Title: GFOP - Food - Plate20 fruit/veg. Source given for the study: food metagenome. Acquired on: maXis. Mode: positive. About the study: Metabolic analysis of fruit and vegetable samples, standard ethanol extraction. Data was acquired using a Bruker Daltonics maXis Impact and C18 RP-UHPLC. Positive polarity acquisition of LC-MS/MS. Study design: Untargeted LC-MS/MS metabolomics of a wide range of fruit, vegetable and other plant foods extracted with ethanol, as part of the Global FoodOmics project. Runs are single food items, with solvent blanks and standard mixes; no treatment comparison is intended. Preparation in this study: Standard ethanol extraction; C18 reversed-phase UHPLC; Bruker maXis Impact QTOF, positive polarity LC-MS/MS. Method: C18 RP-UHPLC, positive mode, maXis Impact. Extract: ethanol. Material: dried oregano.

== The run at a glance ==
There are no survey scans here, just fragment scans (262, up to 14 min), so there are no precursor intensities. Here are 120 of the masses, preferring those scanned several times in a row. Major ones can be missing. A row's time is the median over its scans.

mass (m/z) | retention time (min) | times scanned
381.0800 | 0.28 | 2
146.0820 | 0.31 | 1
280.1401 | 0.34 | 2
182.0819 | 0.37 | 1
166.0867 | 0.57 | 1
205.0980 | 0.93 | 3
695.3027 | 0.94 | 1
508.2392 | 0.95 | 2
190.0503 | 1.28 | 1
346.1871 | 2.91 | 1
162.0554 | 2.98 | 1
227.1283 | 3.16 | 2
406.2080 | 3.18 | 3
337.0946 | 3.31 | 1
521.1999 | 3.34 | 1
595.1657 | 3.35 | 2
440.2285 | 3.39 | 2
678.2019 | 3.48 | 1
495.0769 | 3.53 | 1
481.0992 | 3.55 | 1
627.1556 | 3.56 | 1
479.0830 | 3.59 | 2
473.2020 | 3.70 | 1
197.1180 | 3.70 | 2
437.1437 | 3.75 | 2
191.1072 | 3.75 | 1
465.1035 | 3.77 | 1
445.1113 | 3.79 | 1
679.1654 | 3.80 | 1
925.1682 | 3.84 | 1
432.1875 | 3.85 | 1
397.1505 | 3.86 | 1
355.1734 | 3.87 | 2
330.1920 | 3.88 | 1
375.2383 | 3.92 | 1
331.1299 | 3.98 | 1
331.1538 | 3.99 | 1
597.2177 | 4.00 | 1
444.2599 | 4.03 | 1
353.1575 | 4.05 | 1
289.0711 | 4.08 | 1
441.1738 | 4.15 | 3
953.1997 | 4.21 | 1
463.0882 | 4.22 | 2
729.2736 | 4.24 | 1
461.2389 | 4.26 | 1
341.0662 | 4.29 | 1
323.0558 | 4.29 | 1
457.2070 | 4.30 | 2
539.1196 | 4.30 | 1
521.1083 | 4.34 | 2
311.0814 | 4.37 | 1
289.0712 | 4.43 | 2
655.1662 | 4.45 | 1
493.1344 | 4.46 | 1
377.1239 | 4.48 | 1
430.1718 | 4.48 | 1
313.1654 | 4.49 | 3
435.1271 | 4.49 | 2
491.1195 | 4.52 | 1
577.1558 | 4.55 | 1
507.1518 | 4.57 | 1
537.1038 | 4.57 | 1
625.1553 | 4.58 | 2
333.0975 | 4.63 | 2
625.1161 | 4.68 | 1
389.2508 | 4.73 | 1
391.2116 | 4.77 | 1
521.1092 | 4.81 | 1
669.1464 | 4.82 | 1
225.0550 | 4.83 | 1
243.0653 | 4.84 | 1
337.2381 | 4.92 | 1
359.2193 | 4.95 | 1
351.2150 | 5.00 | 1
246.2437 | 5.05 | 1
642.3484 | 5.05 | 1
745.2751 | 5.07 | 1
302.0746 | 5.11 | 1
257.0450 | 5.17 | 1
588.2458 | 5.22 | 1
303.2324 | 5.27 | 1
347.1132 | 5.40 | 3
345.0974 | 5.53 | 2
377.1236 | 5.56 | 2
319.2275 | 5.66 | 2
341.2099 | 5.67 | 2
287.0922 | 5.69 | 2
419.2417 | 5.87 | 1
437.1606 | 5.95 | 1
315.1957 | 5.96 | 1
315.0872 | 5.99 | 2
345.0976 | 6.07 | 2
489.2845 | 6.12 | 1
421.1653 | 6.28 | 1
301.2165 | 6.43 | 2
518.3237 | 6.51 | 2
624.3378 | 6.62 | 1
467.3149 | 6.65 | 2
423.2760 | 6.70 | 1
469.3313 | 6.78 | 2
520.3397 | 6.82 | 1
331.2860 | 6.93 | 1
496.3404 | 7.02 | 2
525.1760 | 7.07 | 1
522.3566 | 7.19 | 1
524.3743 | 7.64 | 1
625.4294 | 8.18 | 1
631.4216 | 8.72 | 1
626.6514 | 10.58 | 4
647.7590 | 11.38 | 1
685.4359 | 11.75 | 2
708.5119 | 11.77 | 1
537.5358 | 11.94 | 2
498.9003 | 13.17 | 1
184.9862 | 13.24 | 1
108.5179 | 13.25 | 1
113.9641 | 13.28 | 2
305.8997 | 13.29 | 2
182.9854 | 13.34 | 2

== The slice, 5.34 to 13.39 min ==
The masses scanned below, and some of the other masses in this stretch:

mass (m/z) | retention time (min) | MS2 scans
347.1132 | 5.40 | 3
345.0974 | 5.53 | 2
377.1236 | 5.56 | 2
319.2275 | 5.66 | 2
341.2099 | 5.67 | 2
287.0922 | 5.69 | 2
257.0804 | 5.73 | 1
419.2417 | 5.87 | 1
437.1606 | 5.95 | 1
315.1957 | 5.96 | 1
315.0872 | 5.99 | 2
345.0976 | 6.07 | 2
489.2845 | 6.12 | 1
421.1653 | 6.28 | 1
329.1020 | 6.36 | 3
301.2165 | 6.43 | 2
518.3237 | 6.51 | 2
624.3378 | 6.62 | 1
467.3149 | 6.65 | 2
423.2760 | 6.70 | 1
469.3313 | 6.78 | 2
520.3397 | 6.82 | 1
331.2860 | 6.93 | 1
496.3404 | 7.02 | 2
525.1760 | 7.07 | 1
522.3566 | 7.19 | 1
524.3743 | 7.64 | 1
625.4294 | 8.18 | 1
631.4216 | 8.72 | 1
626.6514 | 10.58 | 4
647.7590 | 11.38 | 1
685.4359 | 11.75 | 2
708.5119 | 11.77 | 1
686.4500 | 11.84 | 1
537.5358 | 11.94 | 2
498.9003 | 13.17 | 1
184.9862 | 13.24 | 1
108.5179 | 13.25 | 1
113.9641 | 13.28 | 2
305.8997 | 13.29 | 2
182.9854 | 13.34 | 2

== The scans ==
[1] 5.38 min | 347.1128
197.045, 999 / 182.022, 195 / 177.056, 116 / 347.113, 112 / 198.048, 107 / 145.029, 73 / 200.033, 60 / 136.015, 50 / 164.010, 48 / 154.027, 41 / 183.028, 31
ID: Fragments: 197.045 C9H9O5+, 177.056 C10H9O3+. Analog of 2',3-Dihydroxy-4,4',6'-Trimethoxychalcone (COc1cc(O)c(C(=O)C=Cc2ccc(OC)c(O)c2)c(OC)c1); mass difference +15.9949, +O. That gives C18H18O7 ([M+H]+). Probably an extra oxygen (hydroxylated or oxidized form); the site is not known. Treat the relationship as a lead only.

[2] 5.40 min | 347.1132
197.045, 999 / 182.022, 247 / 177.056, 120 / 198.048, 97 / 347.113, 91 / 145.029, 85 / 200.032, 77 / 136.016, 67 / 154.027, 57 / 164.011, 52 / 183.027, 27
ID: Assigned ions: 197.045 C9H9O5+, 177.056 C10H9O3+. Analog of 2',3-Dihydroxy-4,4',6'-Trimethoxychalcone (COc1cc(O)c(C(=O)C=Cc2ccc(OC)c(O)c2)c(OC)c1); mass difference +15.9949, +O. Ion C18H19O7+, neutral C18H18O7. Probably an extra oxygen (hydroxylated or oxidized form); the site is not known. Treat the relationship as a lead only.

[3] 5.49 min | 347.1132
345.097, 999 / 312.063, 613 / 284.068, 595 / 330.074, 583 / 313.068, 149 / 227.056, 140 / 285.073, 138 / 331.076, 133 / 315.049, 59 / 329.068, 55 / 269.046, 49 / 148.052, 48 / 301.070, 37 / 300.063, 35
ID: Peaks explained: 269.046 C15H9O5+, 227.056 C10H11O6+. Ion formula probably C18H19O7+.

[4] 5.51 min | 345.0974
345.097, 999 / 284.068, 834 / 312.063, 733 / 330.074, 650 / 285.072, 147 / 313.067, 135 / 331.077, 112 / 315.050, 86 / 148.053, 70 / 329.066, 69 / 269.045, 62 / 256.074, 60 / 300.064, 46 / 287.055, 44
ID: Assigned ions: 329.066 C17H13O7+, 315.050 C16H11O7+. Likely formula C18H16O7 ([M+H]+, ion C18H17O7+).
Chance of each structure for C18H16O7 [M+H]+: Cirsilineol, COc1cc(-c2cc(=O)c3c(O)c(OC)c(OC)cc3o2)ccc1O, p=0.50 | Eupatorin, COc1ccc(-c2cc(=O)c3c(O)c(OC)c(OC)cc3o2)cc1O, p=0.31 | not listed, p=0.19

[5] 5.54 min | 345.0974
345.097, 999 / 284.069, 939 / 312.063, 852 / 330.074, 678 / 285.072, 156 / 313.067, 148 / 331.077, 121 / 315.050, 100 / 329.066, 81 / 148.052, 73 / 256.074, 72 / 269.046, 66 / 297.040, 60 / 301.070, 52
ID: Peaks explained: 329.066 C17H13O7+, 315.050 C16H11O7+, 297.040 C16H9O6+, 269.046 C15H9O5+. Likely formula C18H16O7 ([M+H]+, ion C18H17O7+).
Chance of each structure for C18H16O7 [M+H]+: Cirsilineol, COc1cc(-c2cc(=O)c3c(O)c(OC)c(OC)cc3o2)ccc1O, p=0.50 | Eupatorin, COc1ccc(-c2cc(=O)c3c(O)c(OC)c(OC)cc3o2)cc1O, p=0.31 | not listed, p=0.19

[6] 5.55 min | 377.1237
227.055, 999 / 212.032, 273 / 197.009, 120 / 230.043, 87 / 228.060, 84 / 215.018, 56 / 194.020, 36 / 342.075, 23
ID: Fragments: 227.055 C10H11O6+, 215.018 C8H7O7+, 197.009 C8H5O6+. Likely formula C19H20O8 ([M+H]+, ion C19H21O8+). Likely class: Flavonoids.
Chance of each structure for C19H20O8 [M+H]+: COc1cc(C2CC(=O)c3c(O)c(OC)c(OC)c(OC)c3O2)ccc1O (in silico), p=0.13 | COc1cccc(O)c1C1CC(=O)c2c(O)c(OC)c(OC)c(OC)c2O1, p=0.09 | COc1ccc(C2CC(=O)c3c(O)c(OC)c(OC)c(OC)c3O2)cc1O, p=0.05 | COc1ccc(O)c(C2CC(=O)c3c(O)c(OC)c(OC)c(OC)c3O2)c1, p=0.05 | COc1ccc(O)cc1C1CC(=O)c2c(O)c(OC)c(OC)c(OC)c2O1, p=0.03 | not listed, p=0.65

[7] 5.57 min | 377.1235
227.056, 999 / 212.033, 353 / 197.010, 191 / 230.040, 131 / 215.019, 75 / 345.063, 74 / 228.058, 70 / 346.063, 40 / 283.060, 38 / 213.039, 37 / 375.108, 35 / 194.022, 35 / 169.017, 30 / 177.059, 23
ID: Assigned product ions: 227.056 C10H11O6+, 215.019 C8H7O7+, 197.010 C8H5O6+. Likely formula C19H20O8 ([M+H]+, ion C19H21O8+). Likely class: Flavonoids.
Chance of each structure for C19H20O8 [M+H]+: COc1cc(C2CC(=O)c3c(O)c(OC)c(OC)c(OC)c3O2)ccc1O (in silico), p=0.13 | COc1cccc(O)c1C1CC(=O)c2c(O)c(OC)c(OC)c(OC)c2O1, p=0.09 | COc1ccc(C2CC(=O)c3c(O)c(OC)c(OC)c(OC)c3O2)cc1O, p=0.05 | COc1ccc(O)c(C2CC(=O)c3c(O)c(OC)c(OC)c(OC)c3O2)c1, p=0.05 | COc1ccc(O)cc1C1CC(=O)c2c(O)c(OC)c(OC)c(OC)c2O1, p=0.03 | not listed, p=0.65

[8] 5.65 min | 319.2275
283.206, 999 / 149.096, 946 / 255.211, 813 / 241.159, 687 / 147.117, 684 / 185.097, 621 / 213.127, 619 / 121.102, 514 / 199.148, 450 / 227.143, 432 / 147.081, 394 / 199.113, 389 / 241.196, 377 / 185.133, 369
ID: Fragments: 283.206 C20H27O+, 255.211 C19H27+, 149.096 C10H13O+. Likely formula C20H30O3 ([M+H]+, ion C20H31O3+).

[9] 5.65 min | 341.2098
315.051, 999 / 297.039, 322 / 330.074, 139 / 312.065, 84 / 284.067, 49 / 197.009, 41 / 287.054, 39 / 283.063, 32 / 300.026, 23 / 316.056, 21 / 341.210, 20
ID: Comes out with scan 8, and the two masses fit one molecule, C20H30O3, as [M+H]+ there and [M+Na]+ here. The ion is then C20H30NaO3+.

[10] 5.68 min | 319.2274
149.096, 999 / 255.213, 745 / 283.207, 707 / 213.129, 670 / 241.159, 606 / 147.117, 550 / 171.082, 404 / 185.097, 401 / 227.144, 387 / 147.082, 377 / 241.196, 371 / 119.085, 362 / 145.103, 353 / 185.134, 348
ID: Fragment formulas: 283.207 C20H27O+, 255.213 C19H27+, 241.159 C17H21O+, 149.096 C10H13O+. Likely formula C20H30O3 ([M+H]+, ion C20H31O3+).

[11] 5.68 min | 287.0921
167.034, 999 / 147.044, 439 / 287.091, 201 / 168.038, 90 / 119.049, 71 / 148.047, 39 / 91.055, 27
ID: Fragment formulas: 167.034 C8H7O4+, 147.044 C9H7O2+, 119.049 C8H7O+. C16H14O5, seen as [M+H]+. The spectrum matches Sakuranetin, COc1cc(O)c2c(c1)OC(c1ccc(O)cc1)CC2=O (MSI level 2).

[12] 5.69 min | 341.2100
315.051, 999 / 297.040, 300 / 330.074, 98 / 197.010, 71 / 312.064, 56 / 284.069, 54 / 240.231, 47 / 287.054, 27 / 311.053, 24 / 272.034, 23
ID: Appears at about the same time as scan 8, and the two masses fit one molecule, C20H30O3, as [M+H]+ there and [M+Na]+ here. The ion is then C20H30NaO3+.

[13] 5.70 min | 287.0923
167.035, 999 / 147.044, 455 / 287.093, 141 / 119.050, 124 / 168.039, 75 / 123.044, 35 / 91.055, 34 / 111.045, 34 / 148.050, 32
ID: Fragment formulas: 167.035 C8H7O4+, 147.044 C9H7O2+, 119.050 C8H7O+. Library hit: Sakuranetin; C16H14O5; [M+H]+; c1(C2CC(=O)c3c(O)cc(OC)cc3O2)ccc(O)cc1.

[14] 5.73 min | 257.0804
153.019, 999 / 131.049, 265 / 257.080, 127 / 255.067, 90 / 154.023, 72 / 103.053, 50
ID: Fragments: 153.019 C7H5O4+, 131.049 C9H7O+. [M+H]+ of C15H12O4; best candidate, uncertain: Pinocembrin, O=C1CC(c2ccccc2)Oc2cc(O)cc(O)c21.
Chance of each structure for C15H12O4 [M+H]+: Pinocembrin, O=C1CC(c2ccccc2)Oc2cc(O)cc(O)c21, p=0.56 | Pinocembrin chalcone, O=C(C=Cc1ccccc1)c1c(O)cc(O)cc1O, p=0.14 | not listed, p=0.30

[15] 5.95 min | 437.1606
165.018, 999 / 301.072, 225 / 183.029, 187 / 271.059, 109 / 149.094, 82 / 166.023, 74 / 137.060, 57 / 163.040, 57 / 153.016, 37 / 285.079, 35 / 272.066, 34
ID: Fragments: 301.072 C16H13O6+, 165.018 C8H5O4+. Ion formula probably C25H25O7+.

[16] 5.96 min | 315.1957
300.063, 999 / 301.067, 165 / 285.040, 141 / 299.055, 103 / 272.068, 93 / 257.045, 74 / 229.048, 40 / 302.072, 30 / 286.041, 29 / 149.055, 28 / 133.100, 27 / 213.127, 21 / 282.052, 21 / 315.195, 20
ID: Ion formula probably C20H27O3+. The call may need more than this one scan. Much of the strong signal is not assigned to this ion.

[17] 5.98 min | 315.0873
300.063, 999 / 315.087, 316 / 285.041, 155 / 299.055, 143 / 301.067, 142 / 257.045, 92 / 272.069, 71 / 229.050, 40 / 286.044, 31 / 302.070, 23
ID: Fragments: 299.055 C16H11O6+, 285.041 C15H9O6+, 257.045 C14H9O5+, 229.050 C13H9O4+. [M+H]+ of C17H14O6; probably Jaranol, COc1cc(O)c2c(=O)c(OC)c(-c3ccc(O)cc3)oc2c1 or a near isomer. Likely class: Flavonoids.
Chance of each structure for C17H14O6 [M+H]+: Jaranol, COc1cc(O)c2c(=O)c(OC)c(-c3ccc(O)cc3)oc2c1, p=0.19 | 7,4'-Dihydroxy-3,6-dimethoxyflavone, COc1cc2c(=O)c(OC)c(-c3ccc(O)cc3)oc2cc1O, p=0.04 | Ermanin, COc1ccc(-c2oc3cc(O)cc(O)c3c(=O)c2OC)cc1, p=0.04 | COc1cc2oc(-c3ccc(O)cc3)c(OC)c(=O)c2cc1O (in silico), p=0.04 | not listed, p=0.69

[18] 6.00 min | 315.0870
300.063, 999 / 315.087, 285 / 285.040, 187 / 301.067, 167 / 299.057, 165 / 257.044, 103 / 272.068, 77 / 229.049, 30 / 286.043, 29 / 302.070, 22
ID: Fragments: 299.057 C16H11O6+, 285.040 C15H9O6+. [M+H]+ of C17H14O6; probably Jaranol, COc1cc(O)c2c(=O)c(OC)c(-c3ccc(O)cc3)oc2c1 or a near isomer.
Chance of each structure for C17H14O6 [M+H]+: Jaranol, COc1cc(O)c2c(=O)c(OC)c(-c3ccc(O)cc3)oc2c1, p=0.19 | 7,4'-Dihydroxy-3,6-dimethoxyflavone, COc1cc2c(=O)c(OC)c(-c3ccc(O)cc3)oc2cc1O, p=0.04 | Ermanin, COc1ccc(-c2oc3cc(O)cc(O)c3c(=O)c2OC)cc1, p=0.04 | COc1cc2oc(-c3ccc(O)cc3)c(OC)c(=O)c2cc1O (in silico), p=0.04 | not listed, p=0.69

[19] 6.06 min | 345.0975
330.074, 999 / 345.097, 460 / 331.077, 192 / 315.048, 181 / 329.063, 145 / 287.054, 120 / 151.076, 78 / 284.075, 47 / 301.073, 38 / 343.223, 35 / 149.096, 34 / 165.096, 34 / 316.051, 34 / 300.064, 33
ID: Ion formula probably C18H17O7+. The call may need more than this one scan.

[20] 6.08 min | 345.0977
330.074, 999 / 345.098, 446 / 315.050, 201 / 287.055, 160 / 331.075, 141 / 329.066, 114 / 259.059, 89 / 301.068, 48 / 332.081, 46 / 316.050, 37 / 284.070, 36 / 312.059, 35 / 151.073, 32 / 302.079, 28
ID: Assigned product ions: 329.066 C17H13O7+, 315.050 C16H11O7+, 287.055 C15H11O6+. [M+H]+ of C18H16O7; probably Pachypodol, COc1cc(O)c2c(=O)c(OC)c(-c3ccc(O)c(OC)c3)oc2c1 or a near isomer.
Chance of each structure for C18H16O7 [M+H]+: Pachypodol, COc1cc(O)c2c(=O)c(OC)c(-c3ccc(O)c(OC)c3)oc2c1, p=0.50 | Ayanin, COc1cc(O)c2c(=O)c(OC)c(-c3ccc(OC)c(O)c3)oc2c1, p=0.11 | not listed, p=0.39

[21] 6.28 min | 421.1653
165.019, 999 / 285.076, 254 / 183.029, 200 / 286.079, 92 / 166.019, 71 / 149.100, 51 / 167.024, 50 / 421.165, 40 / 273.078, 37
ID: Fragments: 285.076 C16H13O5+, 165.019 C8H5O4+. Ion formula probably C25H25O6+.

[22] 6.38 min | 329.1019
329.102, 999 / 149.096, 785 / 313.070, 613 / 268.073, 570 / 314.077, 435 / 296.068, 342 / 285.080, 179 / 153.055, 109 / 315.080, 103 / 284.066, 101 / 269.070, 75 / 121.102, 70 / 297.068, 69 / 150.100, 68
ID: Peaks explained: 153.055 C8H9O3+, 149.096 C10H13O+. Likely formula C18H16O6 ([M+H]+, ion C18H17O6+). Likely class: Flavonoids.
Chance of each structure for C18H16O6 [M+H]+: 6-hydroxy-2-(3,4,5-trimethoxyphenyl)chromen-4-one, COc1cc(-c2cc(=O)c3cc(O)ccc3o2)cc(OC)c1OC, p=0.05 | 2-(2-hydroxyphenyl)-5,6,7-trimethoxychromen-4-one, COc1cc2oc(-c3ccccc3O)cc(=O)c2c(OC)c1OC, p=0.05 | COc1ccc2c(=O)c(O)c(-c3ccc(OC)c(OC)c3)oc2c1, p=0.05 | not listed, p=0.85

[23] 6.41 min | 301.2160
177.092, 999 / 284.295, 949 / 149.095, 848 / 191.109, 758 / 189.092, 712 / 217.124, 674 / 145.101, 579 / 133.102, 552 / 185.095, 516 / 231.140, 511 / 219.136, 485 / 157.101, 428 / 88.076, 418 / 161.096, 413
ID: Assigned product ions: 217.124 C14H17O2+, 189.092 C12H13O2+, 177.092 C11H13O2+, 161.096 C11H13O+, 157.101 C12H13+, 133.102 C10H13+. Ion formula probably C20H29O2+.

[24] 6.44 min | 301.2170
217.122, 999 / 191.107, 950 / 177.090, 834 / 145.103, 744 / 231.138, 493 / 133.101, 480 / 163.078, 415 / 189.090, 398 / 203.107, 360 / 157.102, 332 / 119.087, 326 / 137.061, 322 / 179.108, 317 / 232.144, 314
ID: Peaks explained: 217.122 C14H17O2+, 191.107 C12H15O2+. Composition C20H29O2+; not identified further.

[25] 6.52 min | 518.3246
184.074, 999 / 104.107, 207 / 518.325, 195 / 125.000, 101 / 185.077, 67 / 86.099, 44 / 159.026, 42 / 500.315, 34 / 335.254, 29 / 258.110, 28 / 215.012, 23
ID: Assigned product ions: 184.074 C5H15NO4P+, 125.000 C2H6O4P+, 104.107 C5H14NO+. Level 3: LPC 18:3 | C26H48NO7P | [M+H]+. The chain is known only by its carbons and double bonds.

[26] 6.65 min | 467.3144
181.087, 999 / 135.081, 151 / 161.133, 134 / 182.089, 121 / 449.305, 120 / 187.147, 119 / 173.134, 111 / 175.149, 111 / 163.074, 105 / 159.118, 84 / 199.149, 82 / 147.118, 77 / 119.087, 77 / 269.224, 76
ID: Precursor loses H2O to 449.305. Fragments with one fitting formula: 173.134 C13H17+, 161.133 C12H17+, 159.118 C12H15+, 147.118 C11H15+, 135.081 C9H11O+. Candidate ion formulas, none certain: C28H44NaO4+, score 0.16.

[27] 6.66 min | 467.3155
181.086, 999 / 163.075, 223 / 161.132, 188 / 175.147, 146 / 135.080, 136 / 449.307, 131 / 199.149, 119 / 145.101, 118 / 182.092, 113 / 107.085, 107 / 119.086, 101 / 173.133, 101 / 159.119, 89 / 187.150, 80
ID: Precursor loses H2O to 449.307. Fragments with one fitting formula: 173.133 C13H17+, 145.101 C11H13+, 119.086 C9H11+, 107.085 C8H11+.

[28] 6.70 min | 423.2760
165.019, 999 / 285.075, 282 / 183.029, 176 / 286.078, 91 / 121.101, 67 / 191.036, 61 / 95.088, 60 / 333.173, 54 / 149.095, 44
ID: Peaks explained: 183.029 C8H7O5+, 165.019 C8H5O4+. Ion formula probably C24H39O6+.

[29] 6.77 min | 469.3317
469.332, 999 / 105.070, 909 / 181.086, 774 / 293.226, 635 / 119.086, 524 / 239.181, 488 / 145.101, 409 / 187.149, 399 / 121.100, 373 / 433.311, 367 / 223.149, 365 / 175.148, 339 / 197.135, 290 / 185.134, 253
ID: Peaks explained: 181.086 C10H13O3+, 105.070 C8H9+. Composition C30H45O4+; not identified further.

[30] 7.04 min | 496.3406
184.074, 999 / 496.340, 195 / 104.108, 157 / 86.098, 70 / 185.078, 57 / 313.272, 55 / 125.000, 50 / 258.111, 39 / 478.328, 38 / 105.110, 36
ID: Assigned product ions: 184.074 C5H15NO4P+, 104.108 C5H14NO+. lysophosphatidylcholine; LPC 16:0; C24H50NO7P; [M+H]+. Branching and the place of the chain on the backbone are not determined.

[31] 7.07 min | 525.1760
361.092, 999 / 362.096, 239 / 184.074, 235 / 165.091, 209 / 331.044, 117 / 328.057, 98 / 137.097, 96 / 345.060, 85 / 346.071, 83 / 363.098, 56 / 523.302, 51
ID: Candidate ion formulas, none certain: C28H29O10+, score 0.87. If right, neutral C28H28O10, [M+H]+. Under C28H29O10+: fragments: 361.092 C18H17O8+, 345.060 C17H13O8+, 331.044 C16H11O8+, 165.091 C10H13O2+, 137.097 C9H13O+.

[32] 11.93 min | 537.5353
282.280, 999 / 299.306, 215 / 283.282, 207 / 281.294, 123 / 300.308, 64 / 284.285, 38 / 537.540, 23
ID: [M+H]+ of C34H68N2O2; a weak lead is N-[2-(hexadecanoylamino)ethyl]hexadecanamide, CCCCCCCCCCCCCCCC(=O)NCCNC(=O)CCCCCCCCCCCCCCC or something close to it. Likely class: Fatty Acyls. A better scan would help confirm this.

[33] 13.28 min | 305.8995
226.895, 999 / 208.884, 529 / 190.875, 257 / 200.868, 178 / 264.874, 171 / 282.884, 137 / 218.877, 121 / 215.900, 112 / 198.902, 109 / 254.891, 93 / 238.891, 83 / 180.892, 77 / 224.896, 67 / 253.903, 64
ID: Likely inorganic or metal-containing ion.

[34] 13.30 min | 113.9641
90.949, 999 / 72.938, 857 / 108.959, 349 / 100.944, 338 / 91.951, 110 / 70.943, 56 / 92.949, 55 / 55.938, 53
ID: Likely inorganic or metal-containing ion.

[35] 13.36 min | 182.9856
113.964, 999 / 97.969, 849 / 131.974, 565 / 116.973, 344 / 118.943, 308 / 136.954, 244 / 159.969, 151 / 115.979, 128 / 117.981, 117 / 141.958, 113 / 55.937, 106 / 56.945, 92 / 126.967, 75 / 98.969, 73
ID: Likely inorganic or metal-containing ion.

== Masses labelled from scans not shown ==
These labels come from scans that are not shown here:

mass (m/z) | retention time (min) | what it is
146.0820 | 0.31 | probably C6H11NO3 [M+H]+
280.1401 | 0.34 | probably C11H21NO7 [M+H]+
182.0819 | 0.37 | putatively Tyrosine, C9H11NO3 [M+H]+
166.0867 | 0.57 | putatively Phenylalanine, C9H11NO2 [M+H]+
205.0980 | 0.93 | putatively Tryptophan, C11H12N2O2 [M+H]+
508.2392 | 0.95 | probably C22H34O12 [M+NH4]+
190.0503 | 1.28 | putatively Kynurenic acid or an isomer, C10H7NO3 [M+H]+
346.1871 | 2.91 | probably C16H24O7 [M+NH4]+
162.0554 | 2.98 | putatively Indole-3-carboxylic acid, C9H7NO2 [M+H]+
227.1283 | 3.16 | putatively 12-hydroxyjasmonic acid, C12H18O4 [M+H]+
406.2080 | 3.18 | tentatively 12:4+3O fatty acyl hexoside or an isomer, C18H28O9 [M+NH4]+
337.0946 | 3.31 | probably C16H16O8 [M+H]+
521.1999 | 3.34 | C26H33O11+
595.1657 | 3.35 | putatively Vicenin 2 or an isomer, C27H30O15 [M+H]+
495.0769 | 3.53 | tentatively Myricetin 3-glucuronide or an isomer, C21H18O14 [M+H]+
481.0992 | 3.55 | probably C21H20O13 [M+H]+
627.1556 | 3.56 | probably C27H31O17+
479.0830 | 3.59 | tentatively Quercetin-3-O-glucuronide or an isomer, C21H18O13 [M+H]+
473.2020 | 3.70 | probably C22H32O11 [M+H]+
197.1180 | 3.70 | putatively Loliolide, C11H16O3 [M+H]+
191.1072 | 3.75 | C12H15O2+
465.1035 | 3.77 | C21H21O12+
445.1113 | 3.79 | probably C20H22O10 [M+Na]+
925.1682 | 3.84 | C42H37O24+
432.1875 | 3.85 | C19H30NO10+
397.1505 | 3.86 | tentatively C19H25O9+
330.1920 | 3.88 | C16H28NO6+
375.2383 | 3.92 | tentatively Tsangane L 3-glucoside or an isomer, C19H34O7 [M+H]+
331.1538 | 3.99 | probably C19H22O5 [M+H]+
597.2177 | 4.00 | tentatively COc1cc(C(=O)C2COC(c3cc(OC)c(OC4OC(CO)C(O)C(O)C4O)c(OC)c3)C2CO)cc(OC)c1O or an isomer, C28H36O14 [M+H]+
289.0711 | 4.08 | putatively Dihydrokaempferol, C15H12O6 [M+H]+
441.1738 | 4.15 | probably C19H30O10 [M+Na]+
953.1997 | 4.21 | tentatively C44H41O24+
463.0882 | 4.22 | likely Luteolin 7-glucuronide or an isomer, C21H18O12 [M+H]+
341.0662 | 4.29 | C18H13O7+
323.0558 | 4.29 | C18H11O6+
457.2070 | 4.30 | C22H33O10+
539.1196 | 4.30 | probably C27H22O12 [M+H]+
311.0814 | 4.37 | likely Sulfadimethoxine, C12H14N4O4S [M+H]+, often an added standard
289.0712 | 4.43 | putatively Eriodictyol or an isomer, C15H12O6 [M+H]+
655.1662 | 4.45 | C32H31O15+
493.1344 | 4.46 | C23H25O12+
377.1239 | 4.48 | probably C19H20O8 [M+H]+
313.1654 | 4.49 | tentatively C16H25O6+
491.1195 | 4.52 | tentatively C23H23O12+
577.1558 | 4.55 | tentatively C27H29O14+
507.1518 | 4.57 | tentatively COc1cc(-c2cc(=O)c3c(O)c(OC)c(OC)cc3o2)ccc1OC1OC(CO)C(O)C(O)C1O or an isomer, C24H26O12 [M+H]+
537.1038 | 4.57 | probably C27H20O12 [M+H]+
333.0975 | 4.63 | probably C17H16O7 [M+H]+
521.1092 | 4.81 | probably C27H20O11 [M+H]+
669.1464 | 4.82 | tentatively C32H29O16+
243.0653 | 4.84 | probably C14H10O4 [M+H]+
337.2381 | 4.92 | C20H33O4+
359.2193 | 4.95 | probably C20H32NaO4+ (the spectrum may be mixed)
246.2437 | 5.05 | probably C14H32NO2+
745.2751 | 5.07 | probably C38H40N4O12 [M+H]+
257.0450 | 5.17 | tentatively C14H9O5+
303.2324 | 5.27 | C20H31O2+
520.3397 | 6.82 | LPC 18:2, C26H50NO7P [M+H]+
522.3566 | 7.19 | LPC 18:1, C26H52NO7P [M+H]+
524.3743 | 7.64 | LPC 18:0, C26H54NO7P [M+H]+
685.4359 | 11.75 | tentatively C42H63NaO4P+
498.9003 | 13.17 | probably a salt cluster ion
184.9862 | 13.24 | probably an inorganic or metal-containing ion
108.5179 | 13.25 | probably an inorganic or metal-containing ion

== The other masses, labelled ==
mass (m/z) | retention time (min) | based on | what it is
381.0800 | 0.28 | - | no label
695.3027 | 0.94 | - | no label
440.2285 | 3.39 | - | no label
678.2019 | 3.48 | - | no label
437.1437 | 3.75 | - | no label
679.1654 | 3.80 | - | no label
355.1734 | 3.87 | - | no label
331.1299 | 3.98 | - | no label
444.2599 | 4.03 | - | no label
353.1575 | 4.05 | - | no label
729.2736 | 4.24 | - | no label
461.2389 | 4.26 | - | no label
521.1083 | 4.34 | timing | probably [M+H-H2O]+ of the molecule that gives 539.1196 (C27H22O12)
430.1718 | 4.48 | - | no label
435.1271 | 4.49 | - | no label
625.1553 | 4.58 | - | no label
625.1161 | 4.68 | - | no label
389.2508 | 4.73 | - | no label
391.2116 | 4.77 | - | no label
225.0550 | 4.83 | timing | probably [M+H-H2O]+ of the molecule that gives 243.0653 (C14H10O4)
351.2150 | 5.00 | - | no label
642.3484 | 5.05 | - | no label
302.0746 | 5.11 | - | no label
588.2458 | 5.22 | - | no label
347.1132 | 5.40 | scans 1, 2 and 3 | probably C18H18O7 [M+H]+
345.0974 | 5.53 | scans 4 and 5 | probably C18H16O7 [M+H]+
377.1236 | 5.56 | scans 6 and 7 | probably C19H20O8 [M+H]+
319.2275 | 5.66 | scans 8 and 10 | probably C20H30O3 [M+H]+
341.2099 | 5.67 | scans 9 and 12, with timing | probably [M+Na]+ of the molecule that gives 319.2275 (C20H30O3)
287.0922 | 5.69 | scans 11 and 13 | putatively Sakuranetin, C16H14O5 [M+H]+
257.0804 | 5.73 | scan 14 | tentatively Pinocembrin, C15H12O4 [M+H]+
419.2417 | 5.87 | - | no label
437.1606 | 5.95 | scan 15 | tentatively C25H25O7+
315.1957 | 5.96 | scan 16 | tentatively C20H27O3+ (the spectrum may be mixed)
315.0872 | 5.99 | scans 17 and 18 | likely Jaranol or an isomer, C17H14O6 [M+H]+
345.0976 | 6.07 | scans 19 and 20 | likely Pachypodol or an isomer, C18H16O7 [M+H]+
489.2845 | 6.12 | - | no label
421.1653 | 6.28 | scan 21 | tentatively C25H25O6+
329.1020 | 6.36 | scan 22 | probably C18H16O6 [M+H]+
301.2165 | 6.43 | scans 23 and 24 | tentatively C20H29O2+
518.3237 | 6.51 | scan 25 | LPC 18:3, C26H48NO7P [M+H]+
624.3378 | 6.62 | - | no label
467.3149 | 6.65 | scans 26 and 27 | no label
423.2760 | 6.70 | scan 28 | tentatively C24H39O6+
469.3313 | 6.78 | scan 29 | C30H45O4+
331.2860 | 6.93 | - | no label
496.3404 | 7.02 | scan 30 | LPC 16:0, C24H50NO7P [M+H]+
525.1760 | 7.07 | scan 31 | no label
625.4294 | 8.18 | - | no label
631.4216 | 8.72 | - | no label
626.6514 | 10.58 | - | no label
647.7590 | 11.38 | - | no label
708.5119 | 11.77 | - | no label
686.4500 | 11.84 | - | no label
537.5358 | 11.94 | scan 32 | tentatively N-[2-(hexadecanoylamino)ethyl]hexadecanamide or an isomer, C34H68N2O2 [M+H]+, usually a lab contaminant
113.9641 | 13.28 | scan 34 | probably an inorganic or metal-containing ion
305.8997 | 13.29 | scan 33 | probably an inorganic or metal-containing ion
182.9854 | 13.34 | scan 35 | probably an inorganic or metal-containing ion

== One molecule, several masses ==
- At 4.30 min, 2 masses probably come from one molecule, C27H22O12: 539.1196 [M+H]+ and 521.1083 [M+H-H2O]+.
- At 4.84 min, 2 masses probably come from one molecule, C14H10O4: 243.0653 [M+H]+ and 225.0550 [M+H-H2O]+.
- At 5.66 min, 2 masses probably come from one molecule, C20H30O3: 319.2275 [M+H]+ and 341.2099 [M+Na]+.